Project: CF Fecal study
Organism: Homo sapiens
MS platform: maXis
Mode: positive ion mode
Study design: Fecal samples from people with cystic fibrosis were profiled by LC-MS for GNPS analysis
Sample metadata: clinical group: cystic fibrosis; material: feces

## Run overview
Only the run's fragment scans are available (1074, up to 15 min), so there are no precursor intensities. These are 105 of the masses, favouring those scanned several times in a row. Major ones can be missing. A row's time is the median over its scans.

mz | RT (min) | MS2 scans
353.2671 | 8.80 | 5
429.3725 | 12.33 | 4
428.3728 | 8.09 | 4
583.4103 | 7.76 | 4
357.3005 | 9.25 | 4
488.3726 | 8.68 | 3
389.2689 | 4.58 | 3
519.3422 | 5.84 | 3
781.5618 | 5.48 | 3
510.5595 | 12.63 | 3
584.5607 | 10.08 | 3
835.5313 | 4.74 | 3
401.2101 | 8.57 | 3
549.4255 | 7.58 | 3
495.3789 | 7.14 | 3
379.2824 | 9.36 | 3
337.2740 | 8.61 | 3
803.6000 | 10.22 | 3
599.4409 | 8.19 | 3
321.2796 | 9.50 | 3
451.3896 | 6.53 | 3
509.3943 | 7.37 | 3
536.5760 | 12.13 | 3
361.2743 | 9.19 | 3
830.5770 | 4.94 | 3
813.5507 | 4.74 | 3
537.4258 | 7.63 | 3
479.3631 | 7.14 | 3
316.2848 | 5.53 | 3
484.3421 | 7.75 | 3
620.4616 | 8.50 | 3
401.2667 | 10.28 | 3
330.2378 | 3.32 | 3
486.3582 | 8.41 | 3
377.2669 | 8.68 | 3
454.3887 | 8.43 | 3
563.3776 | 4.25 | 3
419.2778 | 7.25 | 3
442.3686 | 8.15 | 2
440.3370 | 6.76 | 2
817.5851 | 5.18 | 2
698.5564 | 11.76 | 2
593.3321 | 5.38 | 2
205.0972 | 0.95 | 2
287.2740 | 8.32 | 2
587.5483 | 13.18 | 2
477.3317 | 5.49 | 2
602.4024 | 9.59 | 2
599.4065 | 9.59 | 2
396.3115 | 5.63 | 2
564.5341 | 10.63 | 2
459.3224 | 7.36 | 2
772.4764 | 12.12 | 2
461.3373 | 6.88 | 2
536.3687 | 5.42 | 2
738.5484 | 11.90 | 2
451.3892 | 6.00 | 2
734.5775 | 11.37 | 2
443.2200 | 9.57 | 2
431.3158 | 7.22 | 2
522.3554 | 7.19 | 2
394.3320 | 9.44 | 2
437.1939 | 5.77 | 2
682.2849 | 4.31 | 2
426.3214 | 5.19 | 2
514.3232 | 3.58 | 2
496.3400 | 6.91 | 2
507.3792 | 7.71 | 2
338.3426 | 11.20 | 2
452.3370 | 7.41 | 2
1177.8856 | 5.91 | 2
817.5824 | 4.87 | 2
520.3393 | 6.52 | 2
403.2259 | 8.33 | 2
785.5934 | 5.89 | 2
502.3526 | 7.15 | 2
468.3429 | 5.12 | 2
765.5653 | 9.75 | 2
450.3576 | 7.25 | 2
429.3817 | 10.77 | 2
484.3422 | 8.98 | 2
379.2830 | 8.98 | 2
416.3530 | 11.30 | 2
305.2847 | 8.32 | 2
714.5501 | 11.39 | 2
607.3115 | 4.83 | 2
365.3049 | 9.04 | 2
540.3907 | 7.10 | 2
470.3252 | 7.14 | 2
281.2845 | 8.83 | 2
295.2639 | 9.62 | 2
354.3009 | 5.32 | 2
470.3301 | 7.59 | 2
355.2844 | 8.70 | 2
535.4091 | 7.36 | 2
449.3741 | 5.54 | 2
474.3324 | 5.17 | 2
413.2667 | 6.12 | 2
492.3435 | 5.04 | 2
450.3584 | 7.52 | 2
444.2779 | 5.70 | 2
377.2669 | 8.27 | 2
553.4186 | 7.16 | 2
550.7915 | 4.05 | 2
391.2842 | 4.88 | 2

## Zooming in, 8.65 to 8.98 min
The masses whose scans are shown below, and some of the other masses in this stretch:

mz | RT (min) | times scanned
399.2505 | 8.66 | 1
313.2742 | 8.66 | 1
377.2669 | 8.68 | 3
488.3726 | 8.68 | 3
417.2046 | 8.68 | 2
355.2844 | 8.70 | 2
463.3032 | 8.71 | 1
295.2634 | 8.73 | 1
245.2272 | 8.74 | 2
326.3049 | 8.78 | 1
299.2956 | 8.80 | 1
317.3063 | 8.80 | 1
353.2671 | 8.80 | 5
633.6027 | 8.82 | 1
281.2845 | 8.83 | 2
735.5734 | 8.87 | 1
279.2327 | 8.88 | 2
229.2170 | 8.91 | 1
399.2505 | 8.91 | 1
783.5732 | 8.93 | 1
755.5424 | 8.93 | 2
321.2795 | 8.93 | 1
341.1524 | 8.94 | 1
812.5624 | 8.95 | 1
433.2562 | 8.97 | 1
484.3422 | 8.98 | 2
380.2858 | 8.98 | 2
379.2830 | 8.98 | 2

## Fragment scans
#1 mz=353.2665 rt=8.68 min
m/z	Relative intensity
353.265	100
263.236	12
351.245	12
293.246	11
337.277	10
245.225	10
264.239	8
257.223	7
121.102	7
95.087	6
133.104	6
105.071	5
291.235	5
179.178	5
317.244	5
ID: Best ion formula, uncertain: C19H38NaO4+. Confidence 0.74.
Annotated peaks:
105.071 C8H9+
121.102 C9H13+
245.225 C18H29+
263.236 C18H31O+
293.246 C17H34NaO2+ (C2H4O2 lost)
353.265 C19H38NaO4+ precursor

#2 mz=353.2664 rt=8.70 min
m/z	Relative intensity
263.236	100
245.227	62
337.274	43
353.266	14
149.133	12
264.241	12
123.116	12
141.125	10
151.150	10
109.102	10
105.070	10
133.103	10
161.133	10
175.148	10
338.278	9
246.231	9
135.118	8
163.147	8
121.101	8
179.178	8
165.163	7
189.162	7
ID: Best ion formula, uncertain: C19H38NaO4+. This scan alone may not settle the call. Confidence 0.73.
Annotated peaks:
105.070 C8H9+
109.102 C8H13+
121.101 C9H13+
123.116 C9H15+
135.118 C10H15+
149.133 C11H17+
161.133 C12H17+
165.163 C12H21+
175.148 C13H19+
245.227 C18H29+
263.236 C18H31O+
353.266 C19H38NaO4+ precursor

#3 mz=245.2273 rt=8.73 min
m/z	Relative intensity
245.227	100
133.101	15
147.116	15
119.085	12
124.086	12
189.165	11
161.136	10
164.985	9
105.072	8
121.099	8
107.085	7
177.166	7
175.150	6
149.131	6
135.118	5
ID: Best ion formula, uncertain: C18H29+. This scan alone may not settle the call.

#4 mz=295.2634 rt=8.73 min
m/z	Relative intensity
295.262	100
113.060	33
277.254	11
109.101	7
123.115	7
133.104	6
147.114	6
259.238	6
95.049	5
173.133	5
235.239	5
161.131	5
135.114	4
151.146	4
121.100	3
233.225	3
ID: Composition C19H35O2+; not identified further.

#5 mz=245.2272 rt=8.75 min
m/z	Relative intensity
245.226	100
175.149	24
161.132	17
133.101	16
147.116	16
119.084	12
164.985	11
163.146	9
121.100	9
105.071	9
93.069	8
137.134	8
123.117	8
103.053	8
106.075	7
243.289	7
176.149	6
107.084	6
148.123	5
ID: Best ion formula, uncertain: C18H29+. Confidence 0.79.
Annotated peaks:
105.071 C8H9+
121.100 C9H13+
123.117 C9H15+
133.101 C10H13+
147.116 C11H15+ (C7H14 lost)
161.132 C12H17+ (C6H12 lost)
175.149 C13H19+ (C5H10 lost)
245.226 C18H29+ precursor

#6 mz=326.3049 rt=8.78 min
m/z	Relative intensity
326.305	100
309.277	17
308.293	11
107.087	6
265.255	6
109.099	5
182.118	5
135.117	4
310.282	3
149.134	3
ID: Composition C20H40NO2+; not identified further.

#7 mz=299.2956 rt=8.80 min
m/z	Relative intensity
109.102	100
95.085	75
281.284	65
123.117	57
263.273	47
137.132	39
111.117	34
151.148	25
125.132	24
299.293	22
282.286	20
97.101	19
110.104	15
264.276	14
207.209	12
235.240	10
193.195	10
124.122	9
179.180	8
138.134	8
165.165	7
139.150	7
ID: Composition C19H39O2+; not identified further. Confidence 1.00.
Annotated peaks:
95.085 C7H11+
97.101 C7H13+
109.102 C8H13+
111.117 C8H15+
123.117 C9H15+
125.132 C9H17+
137.132 C10H17+
151.148 C11H19+
263.273 C19H35+ (2 H2O lost)
281.284 C19H37O+ (H2O lost)
299.293 C19H39O2+ precursor

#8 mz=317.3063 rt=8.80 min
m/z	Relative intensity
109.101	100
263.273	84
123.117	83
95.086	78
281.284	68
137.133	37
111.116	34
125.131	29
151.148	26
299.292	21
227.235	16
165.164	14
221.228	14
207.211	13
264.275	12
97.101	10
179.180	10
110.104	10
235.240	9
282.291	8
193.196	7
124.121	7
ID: Likely formula C19H40O3 ([M+H]+, ion C19H41O3+). Confidence 0.98.
Annotated peaks:
95.086 C7H11+
97.101 C7H13+
109.101 C8H13+
111.116 C8H15+
123.117 C9H15+
137.133 C10H17+
151.148 C11H19+
165.164 C12H21+
263.273 C19H35+ (3 H2O lost)
281.284 C19H37O+ (2 H2O lost)

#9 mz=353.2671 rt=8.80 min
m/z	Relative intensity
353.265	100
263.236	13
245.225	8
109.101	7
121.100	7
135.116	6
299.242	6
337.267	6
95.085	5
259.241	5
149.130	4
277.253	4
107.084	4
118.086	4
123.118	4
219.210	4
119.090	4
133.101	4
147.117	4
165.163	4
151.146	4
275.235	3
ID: Best ion formula, uncertain: C19H38NaO4+. This scan alone may not settle the call. Confidence 0.72.
Annotated peaks:
95.085 C7H11+
107.084 C8H11+
109.101 C8H13+
121.100 C9H13+
133.101 C10H13+
135.116 C10H15+
147.117 C11H15+
165.163 C12H21+
219.210 C16H27+
259.241 C19H31+
263.236 C18H31O+
275.235 C17H32NaO+ (C2H6O3 lost)
277.253 C19H33O+
353.265 C19H38NaO4+ precursor

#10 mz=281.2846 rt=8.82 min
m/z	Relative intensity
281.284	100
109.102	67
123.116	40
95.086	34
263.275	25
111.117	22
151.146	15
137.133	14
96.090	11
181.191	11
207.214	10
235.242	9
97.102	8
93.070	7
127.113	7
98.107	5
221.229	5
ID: Comes out with scan 8, and together they fit one molecule, C19H40O3, as [M+H]+ there and [M+H-2H2O]+ here. That would make the ion C19H37O+.
Annotated peaks:
93.070 C7H9+
95.086 C7H11+
97.102 C7H13+
109.102 C8H13+
111.117 C8H15+
123.116 C9H15+
137.133 C10H17+
235.242 C17H31+ (C2H6O lost)
281.284 C19H37O+ precursor

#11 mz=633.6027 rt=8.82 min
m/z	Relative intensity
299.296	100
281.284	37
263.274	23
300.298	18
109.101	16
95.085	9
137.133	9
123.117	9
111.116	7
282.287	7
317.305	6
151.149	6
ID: Best ion formula, uncertain: C38H81O6+. Another ion of the same compound would help confirm this. Confidence 0.76.
Annotated peaks:
95.085 C7H11+
109.101 C8H13+
111.116 C8H15+
123.117 C9H15+
137.133 C10H17+
151.149 C11H19+
263.274 C19H35+
281.284 C19H37O+
299.296 C19H39O2+
317.305 C19H41O3+

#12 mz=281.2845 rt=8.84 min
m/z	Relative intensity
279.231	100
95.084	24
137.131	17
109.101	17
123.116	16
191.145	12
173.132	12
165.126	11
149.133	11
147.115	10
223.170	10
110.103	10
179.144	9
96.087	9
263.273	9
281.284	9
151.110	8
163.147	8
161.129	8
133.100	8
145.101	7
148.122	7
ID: Elutes with scan 8, and together they fit one molecule, C19H40O3, as [M+H]+ there and [M+H-2H2O]+ here. So this ion is probably C19H37O+.

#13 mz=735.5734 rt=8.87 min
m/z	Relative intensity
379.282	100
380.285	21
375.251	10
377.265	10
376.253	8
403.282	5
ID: Composition C42H80NaO8+; not identified further. Confidence 0.91.
Annotated peaks:
377.265 C21H38NaO4+

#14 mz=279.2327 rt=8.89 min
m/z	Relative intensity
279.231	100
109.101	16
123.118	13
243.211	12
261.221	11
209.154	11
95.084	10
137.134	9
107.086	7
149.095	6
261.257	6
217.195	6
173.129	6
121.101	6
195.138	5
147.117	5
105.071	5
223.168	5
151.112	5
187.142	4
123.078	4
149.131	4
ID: Composition C18H31O2+; not identified further. Confidence 1.00.
Annotated peaks:
105.071 C8H9+
107.086 C8H11+
109.101 C8H13+
121.101 C9H13+
123.118 C9H15+
147.117 C11H15+
151.112 C10H15O+
195.138 C12H19O2+ (C6H12 lost)
209.154 C13H21O2+ (C5H10 lost)
217.195 C16H25+ (C2H6O2 lost)
223.168 C14H23O2+ (C4H8 lost)
243.211 C18H27+ (2 H2O lost)
261.221 C18H29O+ (H2O lost)
279.231 C18H31O2+ precursor

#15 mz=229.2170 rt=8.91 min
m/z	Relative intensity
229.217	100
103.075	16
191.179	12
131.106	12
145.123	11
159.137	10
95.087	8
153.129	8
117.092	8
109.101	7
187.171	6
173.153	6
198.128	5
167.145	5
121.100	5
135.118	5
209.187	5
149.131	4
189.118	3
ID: Likely formula C14H28O2 ([M+H]+, ion C14H29O2+). Confidence 0.97. Likely class: Fatty Acyls.
Annotated peaks:
103.075 C5H11O2+
109.101 C8H13+
117.092 C6H13O2+
131.106 C7H15O2+ (C7H14 lost)
145.123 C8H17O2+ (C6H12 lost)
159.137 C9H19O2+ (C5H10 lost)
173.153 C10H21O2+ (C4H8 lost)
229.217 C14H29O2+ precursor

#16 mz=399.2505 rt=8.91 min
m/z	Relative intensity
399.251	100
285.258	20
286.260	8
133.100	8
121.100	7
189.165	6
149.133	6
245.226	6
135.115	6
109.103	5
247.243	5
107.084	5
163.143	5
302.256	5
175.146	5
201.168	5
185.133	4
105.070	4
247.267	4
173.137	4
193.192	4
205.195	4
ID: Best ion formula, uncertain: C23H36NaO4+. Confidence 0.55.
Annotated peaks:
105.070 C8H9+
107.084 C8H11+
121.100 C9H13+
149.133 C11H17+
185.133 C14H17+
205.195 C15H25+
245.226 C18H29+
285.258 C21H33+
399.251 C23H36NaO4+ precursor

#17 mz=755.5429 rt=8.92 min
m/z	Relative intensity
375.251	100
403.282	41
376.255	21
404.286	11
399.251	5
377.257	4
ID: Ranked ion formulas (unconfirmed): C41H75N2O10+, score 0.10.

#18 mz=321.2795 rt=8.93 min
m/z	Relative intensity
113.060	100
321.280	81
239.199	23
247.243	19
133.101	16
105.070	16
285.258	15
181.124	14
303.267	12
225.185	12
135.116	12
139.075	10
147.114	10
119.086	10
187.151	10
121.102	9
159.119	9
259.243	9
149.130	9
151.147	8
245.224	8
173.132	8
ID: Tentatively pregnanediol, CC(O)C1CCC2C3CCC4CC(O)CCC4(C)C3CCC12C (C21H36O2, [M+H]+). Confidence 0.56.
Chance of each structure for C21H36O2 [M+H]+:
0.56 pregnanediol, CC(O)C1CCC2C3CCC4CC(O)CCC4(C)C3CCC12C
0.04 bolasterone m, CC1CC2CC(O)CCC2(C)C2CCC3(C)C(CCC3(C)O)C12
0.40 something else
Annotated peaks:
105.070 C8H9+
113.060 C6H9O2+
119.086 C9H11+
121.102 C9H13+
133.101 C10H13+
139.075 C8H11O2+
173.132 C13H17+
225.185 C14H25O2+ (C7H12 lost)
247.243 C18H31+ (C3H6O2 lost)
259.243 C19H31+ (C2H6O2 lost)
285.258 C21H33+ (2 H2O lost)
303.267 C21H35O+ (H2O lost)
321.280 C21H37O2+ precursor

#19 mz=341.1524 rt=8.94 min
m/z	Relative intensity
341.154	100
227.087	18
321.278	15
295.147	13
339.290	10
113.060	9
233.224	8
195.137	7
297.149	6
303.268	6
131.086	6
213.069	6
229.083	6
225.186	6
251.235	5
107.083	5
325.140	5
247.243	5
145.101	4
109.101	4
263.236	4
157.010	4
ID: Precursor loses CH2O2 to 295.147. Small ions: 145.101 C11H13+, 131.086 C10H11+, 113.060 C6H9O2+, 109.101 C8H13+.

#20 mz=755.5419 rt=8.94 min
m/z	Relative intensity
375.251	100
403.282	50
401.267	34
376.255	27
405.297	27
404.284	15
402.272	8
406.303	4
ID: Ranked ion formulas (unconfirmed): C41H75N2O10+, score 0.18.

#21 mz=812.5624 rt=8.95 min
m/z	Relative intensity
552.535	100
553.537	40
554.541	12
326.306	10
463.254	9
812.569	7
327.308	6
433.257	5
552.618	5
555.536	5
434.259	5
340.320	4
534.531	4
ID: Likely formula C41H82NO12P ([M+H]+, ion C41H83NO12P+). Confidence 0.83.
Annotated peaks:
326.306 C20H40NO2+
340.320 C21H42NO2+
552.535 C35H70NO3+
555.536 C35H71O4+
812.569 C41H83NO12P+ precursor

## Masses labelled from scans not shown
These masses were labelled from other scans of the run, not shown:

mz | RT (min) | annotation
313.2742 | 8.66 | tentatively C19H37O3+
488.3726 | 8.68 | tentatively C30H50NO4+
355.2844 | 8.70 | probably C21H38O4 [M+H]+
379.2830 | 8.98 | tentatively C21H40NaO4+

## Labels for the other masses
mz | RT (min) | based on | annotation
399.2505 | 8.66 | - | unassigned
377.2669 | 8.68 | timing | probably [M+Na]+ of the molecule that gives 355.2844 (C21H38O4)
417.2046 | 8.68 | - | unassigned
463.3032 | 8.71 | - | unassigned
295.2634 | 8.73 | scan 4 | probably C19H35O2+
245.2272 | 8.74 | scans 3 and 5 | tentatively C18H29+
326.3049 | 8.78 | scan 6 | probably C20H40NO2+
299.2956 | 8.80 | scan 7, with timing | probably [M+H-H2O]+ of the molecule that gives 317.3063 (C19H40O3)
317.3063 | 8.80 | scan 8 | probably C19H40O3 [M+H]+
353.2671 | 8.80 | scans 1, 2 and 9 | tentatively C19H38NaO4+
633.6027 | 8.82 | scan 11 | tentatively C38H81O6+
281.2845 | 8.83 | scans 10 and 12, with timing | probably [M+H-2H2O]+ of the molecule that gives 317.3063 (C19H40O3)
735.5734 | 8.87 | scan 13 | C42H80NaO8+
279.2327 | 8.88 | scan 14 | C18H31O2+
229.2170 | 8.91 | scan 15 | probably C14H28O2 [M+H]+
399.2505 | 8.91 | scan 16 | tentatively C23H36NaO4+
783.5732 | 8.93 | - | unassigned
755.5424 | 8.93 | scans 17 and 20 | unassigned
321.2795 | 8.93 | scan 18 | tentatively pregnanediol, C21H36O2 [M+H]+
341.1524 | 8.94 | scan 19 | unassigned
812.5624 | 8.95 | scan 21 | probably C41H82NO12P [M+H]+
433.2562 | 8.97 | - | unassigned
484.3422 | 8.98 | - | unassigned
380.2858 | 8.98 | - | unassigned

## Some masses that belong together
- At 8.70 min, 2 masses probably come from one molecule, C21H38O4: 355.2844 [M+H]+ and 377.2669 [M+Na]+.
- At 8.80 min, 3 masses probably come from one molecule, C19H40O3: 317.3063 [M+H]+, 299.2956 [M+H-H2O]+ and 281.2845 [M+H-2H2O]+.